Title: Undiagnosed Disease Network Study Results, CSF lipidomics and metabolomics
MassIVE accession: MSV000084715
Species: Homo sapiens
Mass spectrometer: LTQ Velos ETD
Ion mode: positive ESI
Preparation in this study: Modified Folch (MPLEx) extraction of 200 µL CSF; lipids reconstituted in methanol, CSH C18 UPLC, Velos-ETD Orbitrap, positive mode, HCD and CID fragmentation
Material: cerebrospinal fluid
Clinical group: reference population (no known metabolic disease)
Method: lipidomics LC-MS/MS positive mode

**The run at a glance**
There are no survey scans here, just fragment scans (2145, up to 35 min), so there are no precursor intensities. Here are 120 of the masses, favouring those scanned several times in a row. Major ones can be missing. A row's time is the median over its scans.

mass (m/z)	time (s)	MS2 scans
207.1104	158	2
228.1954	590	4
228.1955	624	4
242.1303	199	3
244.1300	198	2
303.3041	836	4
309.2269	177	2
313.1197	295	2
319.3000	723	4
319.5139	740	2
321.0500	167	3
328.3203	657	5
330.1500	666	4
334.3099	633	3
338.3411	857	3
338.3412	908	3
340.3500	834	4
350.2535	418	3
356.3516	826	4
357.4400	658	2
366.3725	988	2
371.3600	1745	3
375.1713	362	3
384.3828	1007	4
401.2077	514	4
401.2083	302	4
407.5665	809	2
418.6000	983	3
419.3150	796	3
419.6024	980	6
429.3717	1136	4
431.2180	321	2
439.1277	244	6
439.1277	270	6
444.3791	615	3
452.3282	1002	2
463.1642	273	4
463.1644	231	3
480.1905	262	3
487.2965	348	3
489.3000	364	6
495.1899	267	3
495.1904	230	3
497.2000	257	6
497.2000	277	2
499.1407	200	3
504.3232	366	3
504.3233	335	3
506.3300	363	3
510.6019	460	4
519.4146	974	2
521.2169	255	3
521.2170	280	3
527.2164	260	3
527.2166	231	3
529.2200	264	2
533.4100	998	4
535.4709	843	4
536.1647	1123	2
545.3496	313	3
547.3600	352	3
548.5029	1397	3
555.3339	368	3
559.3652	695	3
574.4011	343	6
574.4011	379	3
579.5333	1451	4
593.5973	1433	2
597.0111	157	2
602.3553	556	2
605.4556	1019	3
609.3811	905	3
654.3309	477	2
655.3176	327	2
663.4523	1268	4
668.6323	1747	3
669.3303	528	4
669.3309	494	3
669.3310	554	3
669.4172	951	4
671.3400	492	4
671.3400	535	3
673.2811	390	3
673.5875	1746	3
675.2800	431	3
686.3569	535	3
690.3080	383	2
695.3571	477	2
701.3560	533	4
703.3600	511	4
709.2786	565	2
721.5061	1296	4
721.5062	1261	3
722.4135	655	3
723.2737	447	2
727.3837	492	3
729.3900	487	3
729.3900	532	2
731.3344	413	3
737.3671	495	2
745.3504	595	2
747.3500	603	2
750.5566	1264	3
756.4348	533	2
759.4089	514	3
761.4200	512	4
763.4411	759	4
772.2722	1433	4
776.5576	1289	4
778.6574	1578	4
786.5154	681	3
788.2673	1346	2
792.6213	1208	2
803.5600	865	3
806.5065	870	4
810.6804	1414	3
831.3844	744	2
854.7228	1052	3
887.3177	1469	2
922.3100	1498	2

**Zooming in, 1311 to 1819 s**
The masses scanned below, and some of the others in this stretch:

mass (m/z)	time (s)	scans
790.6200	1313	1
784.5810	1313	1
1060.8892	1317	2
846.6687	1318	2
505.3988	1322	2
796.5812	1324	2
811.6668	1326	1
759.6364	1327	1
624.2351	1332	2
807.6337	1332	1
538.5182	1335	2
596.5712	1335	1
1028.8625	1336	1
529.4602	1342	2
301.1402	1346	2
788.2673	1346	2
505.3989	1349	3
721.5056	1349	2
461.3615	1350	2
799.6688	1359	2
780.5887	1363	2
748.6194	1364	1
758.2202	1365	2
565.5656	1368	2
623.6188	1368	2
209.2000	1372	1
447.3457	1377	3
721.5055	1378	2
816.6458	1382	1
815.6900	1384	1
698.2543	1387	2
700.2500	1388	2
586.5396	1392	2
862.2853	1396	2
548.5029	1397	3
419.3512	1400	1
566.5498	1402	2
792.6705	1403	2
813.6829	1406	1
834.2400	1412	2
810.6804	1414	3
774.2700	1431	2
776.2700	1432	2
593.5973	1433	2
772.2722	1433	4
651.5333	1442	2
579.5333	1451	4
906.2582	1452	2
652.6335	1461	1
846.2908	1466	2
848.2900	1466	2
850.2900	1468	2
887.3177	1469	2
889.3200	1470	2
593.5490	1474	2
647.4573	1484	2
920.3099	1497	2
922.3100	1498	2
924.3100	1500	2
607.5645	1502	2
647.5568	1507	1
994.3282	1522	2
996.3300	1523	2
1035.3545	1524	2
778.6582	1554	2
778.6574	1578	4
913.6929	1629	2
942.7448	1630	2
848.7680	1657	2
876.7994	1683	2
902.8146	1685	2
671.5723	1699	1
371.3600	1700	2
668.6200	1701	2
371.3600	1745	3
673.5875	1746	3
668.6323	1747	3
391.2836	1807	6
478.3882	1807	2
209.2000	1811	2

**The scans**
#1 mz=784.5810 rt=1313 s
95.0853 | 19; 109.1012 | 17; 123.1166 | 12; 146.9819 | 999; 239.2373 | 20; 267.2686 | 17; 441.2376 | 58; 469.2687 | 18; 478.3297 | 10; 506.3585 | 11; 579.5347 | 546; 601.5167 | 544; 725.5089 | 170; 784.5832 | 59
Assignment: Tentative composition C42H84NNaO8P+.
Peak formulas, by exact mass: m/z 784.5832 C42H84NNaO8P+ (precursor); m/z 725.5089 C39H75NaO8P+ loss of C3H9N; m/z 579.5347 C37H71O4+; m/z 441.2376 C21H39NaO6P+; m/z 146.9819 C2H5NaO4P+

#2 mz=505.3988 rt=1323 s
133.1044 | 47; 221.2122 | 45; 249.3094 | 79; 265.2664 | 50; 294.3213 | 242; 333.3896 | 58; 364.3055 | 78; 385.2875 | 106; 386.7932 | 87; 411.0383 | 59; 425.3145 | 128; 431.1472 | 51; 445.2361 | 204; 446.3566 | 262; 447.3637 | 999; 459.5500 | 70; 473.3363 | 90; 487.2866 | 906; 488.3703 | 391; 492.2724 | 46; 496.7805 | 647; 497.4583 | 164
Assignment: Tentative composition C30H53N2O4+. This scan alone may not settle the call.

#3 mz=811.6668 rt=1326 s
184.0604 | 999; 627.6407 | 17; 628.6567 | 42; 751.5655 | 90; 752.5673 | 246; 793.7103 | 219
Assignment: Composition C47H92N2O6P+; not identified further. This scan alone may not settle the call.

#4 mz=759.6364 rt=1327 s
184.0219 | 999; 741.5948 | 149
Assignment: Tentative composition C43H88N2O6P+. This scan alone may not settle the call. Some main peaks are unassigned, so the spectrum may be mixed.

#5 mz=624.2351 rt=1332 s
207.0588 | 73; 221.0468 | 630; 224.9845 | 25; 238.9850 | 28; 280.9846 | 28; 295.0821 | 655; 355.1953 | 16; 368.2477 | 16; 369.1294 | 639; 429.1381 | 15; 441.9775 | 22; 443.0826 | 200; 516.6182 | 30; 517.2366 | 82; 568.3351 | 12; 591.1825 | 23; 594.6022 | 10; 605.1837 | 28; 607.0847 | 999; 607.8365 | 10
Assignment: Likely siloxane background ion. This scan alone may not settle the call.

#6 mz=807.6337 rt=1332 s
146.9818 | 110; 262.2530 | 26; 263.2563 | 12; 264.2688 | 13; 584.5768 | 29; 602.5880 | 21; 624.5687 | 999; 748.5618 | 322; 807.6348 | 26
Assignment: Tentatively the lipid SM 40:2;O2 (C45H89N2O6P, [M+Na]+).
Peak formulas, by exact mass: m/z 807.6348 C45H89N2NaO6P+ (precursor); m/z 748.5618 C42H80NNaO6P+ loss of C3H9N; m/z 146.9818 C2H5NaO4P+

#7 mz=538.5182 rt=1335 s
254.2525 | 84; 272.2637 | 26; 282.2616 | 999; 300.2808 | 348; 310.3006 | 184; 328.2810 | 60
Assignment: Composition C34H68NO3+; not identified further. This scan alone may not settle the call. Some main peaks are unassigned, so the spectrum may be mixed.

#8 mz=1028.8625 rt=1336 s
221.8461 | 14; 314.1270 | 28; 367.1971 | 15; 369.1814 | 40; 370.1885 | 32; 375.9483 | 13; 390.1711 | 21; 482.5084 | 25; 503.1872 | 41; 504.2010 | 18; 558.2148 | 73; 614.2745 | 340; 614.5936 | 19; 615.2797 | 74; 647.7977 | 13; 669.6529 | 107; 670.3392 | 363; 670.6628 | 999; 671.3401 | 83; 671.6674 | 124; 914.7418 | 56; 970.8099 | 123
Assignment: Tentative composition C67H114NO6+.
Peak formulas, by exact mass: m/z 670.6628 C46H86O2+•; m/z 669.6529 C46H85O2+

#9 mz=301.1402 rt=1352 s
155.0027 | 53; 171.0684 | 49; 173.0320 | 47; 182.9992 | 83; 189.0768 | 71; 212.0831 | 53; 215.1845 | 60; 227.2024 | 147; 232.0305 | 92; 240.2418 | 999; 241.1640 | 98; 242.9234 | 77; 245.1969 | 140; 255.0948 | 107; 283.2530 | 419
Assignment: Composition C16H22NaO4+; not identified further. This ion alone may not settle the call.

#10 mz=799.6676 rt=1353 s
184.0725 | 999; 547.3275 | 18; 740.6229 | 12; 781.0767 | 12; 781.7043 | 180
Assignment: sphingomyelin; SM 41:2;O2; C46H91N2O6P; [M+H]+.
Peak formulas, by exact mass: m/z 184.0725 C5H15NO4P+

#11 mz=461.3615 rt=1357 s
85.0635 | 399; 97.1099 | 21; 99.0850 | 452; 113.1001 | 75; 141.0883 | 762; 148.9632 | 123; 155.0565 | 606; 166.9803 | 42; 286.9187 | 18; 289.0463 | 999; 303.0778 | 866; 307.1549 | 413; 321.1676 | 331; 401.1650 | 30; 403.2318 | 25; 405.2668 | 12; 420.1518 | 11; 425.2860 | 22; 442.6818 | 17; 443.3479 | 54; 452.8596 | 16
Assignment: Composition C29H49O4+; not identified further. This scan alone may not settle the call. Some main peaks are unassigned, so the spectrum may be mixed.

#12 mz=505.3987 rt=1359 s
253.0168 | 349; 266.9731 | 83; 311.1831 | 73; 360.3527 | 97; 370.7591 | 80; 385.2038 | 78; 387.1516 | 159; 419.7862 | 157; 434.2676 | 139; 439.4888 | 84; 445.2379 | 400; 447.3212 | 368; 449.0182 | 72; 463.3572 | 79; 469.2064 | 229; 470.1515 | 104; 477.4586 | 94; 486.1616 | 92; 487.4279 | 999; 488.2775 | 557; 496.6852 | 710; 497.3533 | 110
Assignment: Tentative composition C30H53N2O4+. This scan alone may not settle the call. Some main peaks are unassigned, so the spectrum may be mixed.

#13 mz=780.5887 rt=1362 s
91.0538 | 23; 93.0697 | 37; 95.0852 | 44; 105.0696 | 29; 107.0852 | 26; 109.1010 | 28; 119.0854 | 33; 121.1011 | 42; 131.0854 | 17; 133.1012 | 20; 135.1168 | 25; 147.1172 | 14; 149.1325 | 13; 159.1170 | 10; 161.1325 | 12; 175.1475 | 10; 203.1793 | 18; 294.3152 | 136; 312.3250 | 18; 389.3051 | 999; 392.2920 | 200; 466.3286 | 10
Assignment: Composition C45H83NO7P+; not identified further. Likely class: Glycerophospholipids.
Peak formulas, by exact mass: m/z 392.2920 C20H43NO4P+; m/z 389.3051 C25H41O3+; m/z 294.3152 C20H40N+; m/z 121.1011 C9H13+; m/z 95.0852 C7H11+

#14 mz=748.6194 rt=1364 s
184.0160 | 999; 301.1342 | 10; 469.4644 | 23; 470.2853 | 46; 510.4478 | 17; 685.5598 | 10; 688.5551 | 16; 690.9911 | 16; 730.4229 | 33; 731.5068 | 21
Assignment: Tentative composition C42H87NO7P+. This scan alone may not settle the call.
Peak formulas, by exact mass: m/z 184.0160 C7H7NO3P+

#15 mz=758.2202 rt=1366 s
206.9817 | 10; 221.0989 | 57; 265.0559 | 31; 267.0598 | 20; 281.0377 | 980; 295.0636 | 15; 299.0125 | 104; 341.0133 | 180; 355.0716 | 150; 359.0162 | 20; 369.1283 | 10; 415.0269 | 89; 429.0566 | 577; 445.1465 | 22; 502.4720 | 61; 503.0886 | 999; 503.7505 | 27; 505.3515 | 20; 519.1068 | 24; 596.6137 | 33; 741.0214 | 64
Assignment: Likely siloxane background ion. This scan alone may not settle the call.

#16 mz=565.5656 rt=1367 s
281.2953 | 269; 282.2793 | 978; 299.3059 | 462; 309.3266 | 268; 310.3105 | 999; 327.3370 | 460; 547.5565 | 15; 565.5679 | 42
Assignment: [M+H]+ of C36H72N2O2; probably N-[2-(hexadecanoylamino)ethyl]octadecanamide, CCCCCCCCCCCCCCCCCC(=O)NCCNC(=O)CCCCCCCCCCCCCCC or a near isomer. Likely class: Fatty Acyls.
Peak formulas, by exact mass: m/z 565.5679 C36H73N2O2+ (precursor); m/z 327.3370 C20H43N2O+; m/z 310.3105 C20H40NO+; m/z 309.3266 C20H41N2+; m/z 299.3059 C18H39N2O+; m/z 282.2793 C18H36NO+; m/z 281.2953 C18H37N2+

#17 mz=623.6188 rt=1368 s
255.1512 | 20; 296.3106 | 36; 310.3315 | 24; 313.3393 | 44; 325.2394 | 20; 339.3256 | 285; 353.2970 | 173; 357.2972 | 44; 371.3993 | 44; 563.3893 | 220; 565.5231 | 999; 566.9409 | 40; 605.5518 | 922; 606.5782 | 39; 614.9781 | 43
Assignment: Likely inorganic or metal-containing ion. This scan alone may not settle the call.

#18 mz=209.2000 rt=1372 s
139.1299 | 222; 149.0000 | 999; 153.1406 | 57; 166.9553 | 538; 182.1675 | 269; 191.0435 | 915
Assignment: Tentative composition C13H25N2+. This scan alone may not settle the call. Some main peaks are unassigned, so the spectrum may be mixed.

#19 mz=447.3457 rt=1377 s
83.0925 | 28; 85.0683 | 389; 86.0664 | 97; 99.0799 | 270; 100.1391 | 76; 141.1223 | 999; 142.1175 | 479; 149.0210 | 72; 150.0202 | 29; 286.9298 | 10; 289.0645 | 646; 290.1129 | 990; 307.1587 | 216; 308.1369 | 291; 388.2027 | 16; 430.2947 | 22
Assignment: Tentative composition C28H47O4+. Some main peaks are unassigned, so the spectrum may be mixed.

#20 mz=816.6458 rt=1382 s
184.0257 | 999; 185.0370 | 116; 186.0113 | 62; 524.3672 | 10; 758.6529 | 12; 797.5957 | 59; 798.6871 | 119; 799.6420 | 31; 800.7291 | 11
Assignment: Tentative composition C46H91NO8P+.

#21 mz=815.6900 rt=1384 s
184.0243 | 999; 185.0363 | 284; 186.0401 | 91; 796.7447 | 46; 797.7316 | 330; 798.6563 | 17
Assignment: Tentative composition C47H94N2O6P+. What was isolated is the M+2 isotope of that ion.

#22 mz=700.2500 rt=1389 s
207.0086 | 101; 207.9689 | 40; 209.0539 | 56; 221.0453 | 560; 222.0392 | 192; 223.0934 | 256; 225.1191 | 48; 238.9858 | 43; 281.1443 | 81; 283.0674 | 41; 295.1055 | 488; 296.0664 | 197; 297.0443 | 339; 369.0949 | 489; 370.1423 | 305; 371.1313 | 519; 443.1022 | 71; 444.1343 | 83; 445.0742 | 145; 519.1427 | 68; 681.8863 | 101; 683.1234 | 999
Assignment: Likely siloxane background ion. This scan alone may not settle the call.

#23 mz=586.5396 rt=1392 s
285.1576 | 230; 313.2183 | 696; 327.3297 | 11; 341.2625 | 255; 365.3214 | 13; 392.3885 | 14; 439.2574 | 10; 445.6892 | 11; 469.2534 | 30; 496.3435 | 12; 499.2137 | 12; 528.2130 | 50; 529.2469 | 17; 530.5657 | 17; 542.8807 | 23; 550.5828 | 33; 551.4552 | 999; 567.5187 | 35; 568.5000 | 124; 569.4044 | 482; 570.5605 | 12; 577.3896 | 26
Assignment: Tentative composition C35H72NO5+. This scan alone may not settle the call. Some main peaks are unassigned, so the spectrum may be mixed.

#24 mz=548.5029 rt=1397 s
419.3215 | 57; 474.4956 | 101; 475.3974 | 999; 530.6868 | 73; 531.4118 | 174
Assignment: Composition C35H66NO3+; not identified further. This scan alone may not settle the call.

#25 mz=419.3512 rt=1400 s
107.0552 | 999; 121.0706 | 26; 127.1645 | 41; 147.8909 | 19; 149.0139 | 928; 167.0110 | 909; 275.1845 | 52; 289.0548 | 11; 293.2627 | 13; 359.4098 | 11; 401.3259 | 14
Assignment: Tentative composition C27H47O3+. This scan alone may not settle the call. Some main peaks are unassigned, so the spectrum may be mixed.

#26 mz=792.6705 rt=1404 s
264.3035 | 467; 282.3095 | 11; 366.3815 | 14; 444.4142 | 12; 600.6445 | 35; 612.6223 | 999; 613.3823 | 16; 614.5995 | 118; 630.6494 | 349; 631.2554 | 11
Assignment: Tentatively the lipid HexCer 42:2;O2 (C48H91NO8, [M+H-H2O]+). This scan alone may not settle the call.
Peak formulas, by exact mass: m/z 614.5995 C42H78O2+•; m/z 612.6223 C43H80O+•

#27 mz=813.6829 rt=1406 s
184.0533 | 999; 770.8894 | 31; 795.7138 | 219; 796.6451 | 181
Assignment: Tentative composition C47H94N2O6P+. This scan alone may not settle the call.

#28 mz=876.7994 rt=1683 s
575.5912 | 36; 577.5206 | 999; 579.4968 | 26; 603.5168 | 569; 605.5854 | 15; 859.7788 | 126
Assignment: Tentative composition C55H106NO6+.
Peak formulas, by exact mass: m/z 577.5206 C37H69O4+

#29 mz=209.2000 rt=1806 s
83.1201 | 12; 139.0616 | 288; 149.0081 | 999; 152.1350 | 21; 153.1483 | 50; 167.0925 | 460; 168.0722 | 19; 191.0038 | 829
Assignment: Likely siloxane background ion. This scan alone may not settle the call.

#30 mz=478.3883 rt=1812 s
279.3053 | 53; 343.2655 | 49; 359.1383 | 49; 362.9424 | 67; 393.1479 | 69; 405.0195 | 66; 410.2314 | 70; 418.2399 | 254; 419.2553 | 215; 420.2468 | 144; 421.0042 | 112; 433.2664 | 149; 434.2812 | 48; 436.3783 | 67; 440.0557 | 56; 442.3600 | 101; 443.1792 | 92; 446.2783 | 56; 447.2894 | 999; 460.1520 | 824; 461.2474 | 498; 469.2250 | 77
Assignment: Tentative composition C29H52NO4+. This scan alone may not settle the call. Some main peaks are unassigned, so the spectrum may be mixed.

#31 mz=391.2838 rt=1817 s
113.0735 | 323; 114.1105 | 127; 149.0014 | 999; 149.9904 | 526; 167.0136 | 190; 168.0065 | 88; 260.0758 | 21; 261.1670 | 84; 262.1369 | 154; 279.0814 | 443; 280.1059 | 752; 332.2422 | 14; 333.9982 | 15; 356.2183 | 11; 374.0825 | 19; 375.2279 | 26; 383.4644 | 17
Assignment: Composition C24H39O4+; not identified further. This scan alone may not settle the call. Some main peaks are unassigned, so the spectrum may be mixed.

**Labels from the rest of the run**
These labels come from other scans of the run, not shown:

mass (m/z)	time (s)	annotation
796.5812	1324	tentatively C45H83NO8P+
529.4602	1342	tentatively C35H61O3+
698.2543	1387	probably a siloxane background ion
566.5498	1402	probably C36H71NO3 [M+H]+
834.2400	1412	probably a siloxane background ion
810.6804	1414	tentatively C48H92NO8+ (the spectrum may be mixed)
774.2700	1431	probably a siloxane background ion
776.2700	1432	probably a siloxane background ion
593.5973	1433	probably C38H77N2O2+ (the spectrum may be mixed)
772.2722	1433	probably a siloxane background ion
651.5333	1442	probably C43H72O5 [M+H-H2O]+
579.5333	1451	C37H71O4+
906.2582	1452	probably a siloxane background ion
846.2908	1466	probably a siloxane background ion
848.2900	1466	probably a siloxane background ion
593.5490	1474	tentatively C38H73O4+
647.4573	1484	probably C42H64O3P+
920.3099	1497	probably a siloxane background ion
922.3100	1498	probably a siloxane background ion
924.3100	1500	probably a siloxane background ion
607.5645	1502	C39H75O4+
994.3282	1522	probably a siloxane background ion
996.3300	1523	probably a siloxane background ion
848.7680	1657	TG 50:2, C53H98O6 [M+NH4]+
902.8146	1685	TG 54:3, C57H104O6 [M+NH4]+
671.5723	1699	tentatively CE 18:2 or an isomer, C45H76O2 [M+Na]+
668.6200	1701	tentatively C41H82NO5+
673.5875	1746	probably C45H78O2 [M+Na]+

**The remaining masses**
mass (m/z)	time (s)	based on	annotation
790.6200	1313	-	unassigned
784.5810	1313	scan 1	tentatively C42H84NNaO8P+
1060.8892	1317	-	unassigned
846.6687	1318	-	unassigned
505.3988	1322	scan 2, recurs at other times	tentatively C30H53N2O4+ (perhaps background, or a peak's tail)
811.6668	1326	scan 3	probably C47H92N2O6P+
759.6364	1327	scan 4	tentatively C43H88N2O6P+ (the spectrum may be mixed)
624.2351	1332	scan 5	probably a siloxane background ion
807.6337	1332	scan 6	tentatively SM 40:2;O2, C45H89N2O6P [M+Na]+
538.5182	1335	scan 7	probably C34H68NO3+ (the spectrum may be mixed)
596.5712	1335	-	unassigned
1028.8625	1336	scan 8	tentatively C67H114NO6+
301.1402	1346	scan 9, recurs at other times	probably C16H22NaO4+ (perhaps background, or a peak's tail)
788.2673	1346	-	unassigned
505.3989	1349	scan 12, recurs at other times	tentatively C30H53N2O4+ (the spectrum may be mixed) (perhaps background, or a peak's tail)
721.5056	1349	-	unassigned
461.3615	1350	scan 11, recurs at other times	probably C29H49O4+ (the spectrum may be mixed) (perhaps background, or a peak's tail)
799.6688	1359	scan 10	SM 41:2;O2, C46H91N2O6P [M+H]+
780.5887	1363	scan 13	C45H83NO7P+
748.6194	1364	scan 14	tentatively C42H87NO7P+
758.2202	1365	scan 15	probably a siloxane background ion
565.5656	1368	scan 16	likely N-[2-(hexadecanoylamino)ethyl]octadecanamide or an isomer, C36H72N2O2 [M+H]+, usually a lab contaminant
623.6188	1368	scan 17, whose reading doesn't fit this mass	unassigned
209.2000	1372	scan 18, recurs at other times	tentatively C13H25N2+ (the spectrum may be mixed) (perhaps background, or a peak's tail)
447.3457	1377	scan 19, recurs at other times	tentatively C28H47O4+ (the spectrum may be mixed) (perhaps background, or a peak's tail)
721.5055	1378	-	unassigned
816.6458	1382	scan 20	tentatively C46H91NO8P+
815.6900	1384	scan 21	perhaps an isotope peak of C47H94N2O6P+
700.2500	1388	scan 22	probably a siloxane background ion
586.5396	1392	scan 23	tentatively C35H72NO5+ (the spectrum may be mixed)
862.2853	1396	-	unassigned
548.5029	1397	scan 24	probably C35H66NO3+
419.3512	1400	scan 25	tentatively C27H47O3+ (the spectrum may be mixed)
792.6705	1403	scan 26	tentatively HexCer 42:2;O2, C48H91NO8 [M+H-H2O]+
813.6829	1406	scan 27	tentatively C47H94N2O6P+
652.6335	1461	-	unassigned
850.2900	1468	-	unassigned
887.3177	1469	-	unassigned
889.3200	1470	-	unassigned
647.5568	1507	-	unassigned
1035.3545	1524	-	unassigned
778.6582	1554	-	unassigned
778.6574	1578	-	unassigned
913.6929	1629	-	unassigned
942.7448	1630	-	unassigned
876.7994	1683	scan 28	tentatively C55H106NO6+
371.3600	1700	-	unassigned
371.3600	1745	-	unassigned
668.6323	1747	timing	probably [M+NH4]+ of the molecule that gives 673.5875 (C45H78O2)
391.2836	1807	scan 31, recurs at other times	probably C24H39O4+ (the spectrum may be mixed) (perhaps background, or a peak's tail)
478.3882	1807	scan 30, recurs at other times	tentatively C29H52NO4+ (the spectrum may be mixed) (perhaps background, or a peak's tail)
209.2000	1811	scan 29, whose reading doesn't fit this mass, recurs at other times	unassigned (perhaps background, or a peak's tail)

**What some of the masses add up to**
- At 1746 s, 2 masses probably come from one molecule, C45H78O2: 673.5875 [M+Na]+ and 668.6323 [M+NH4]+.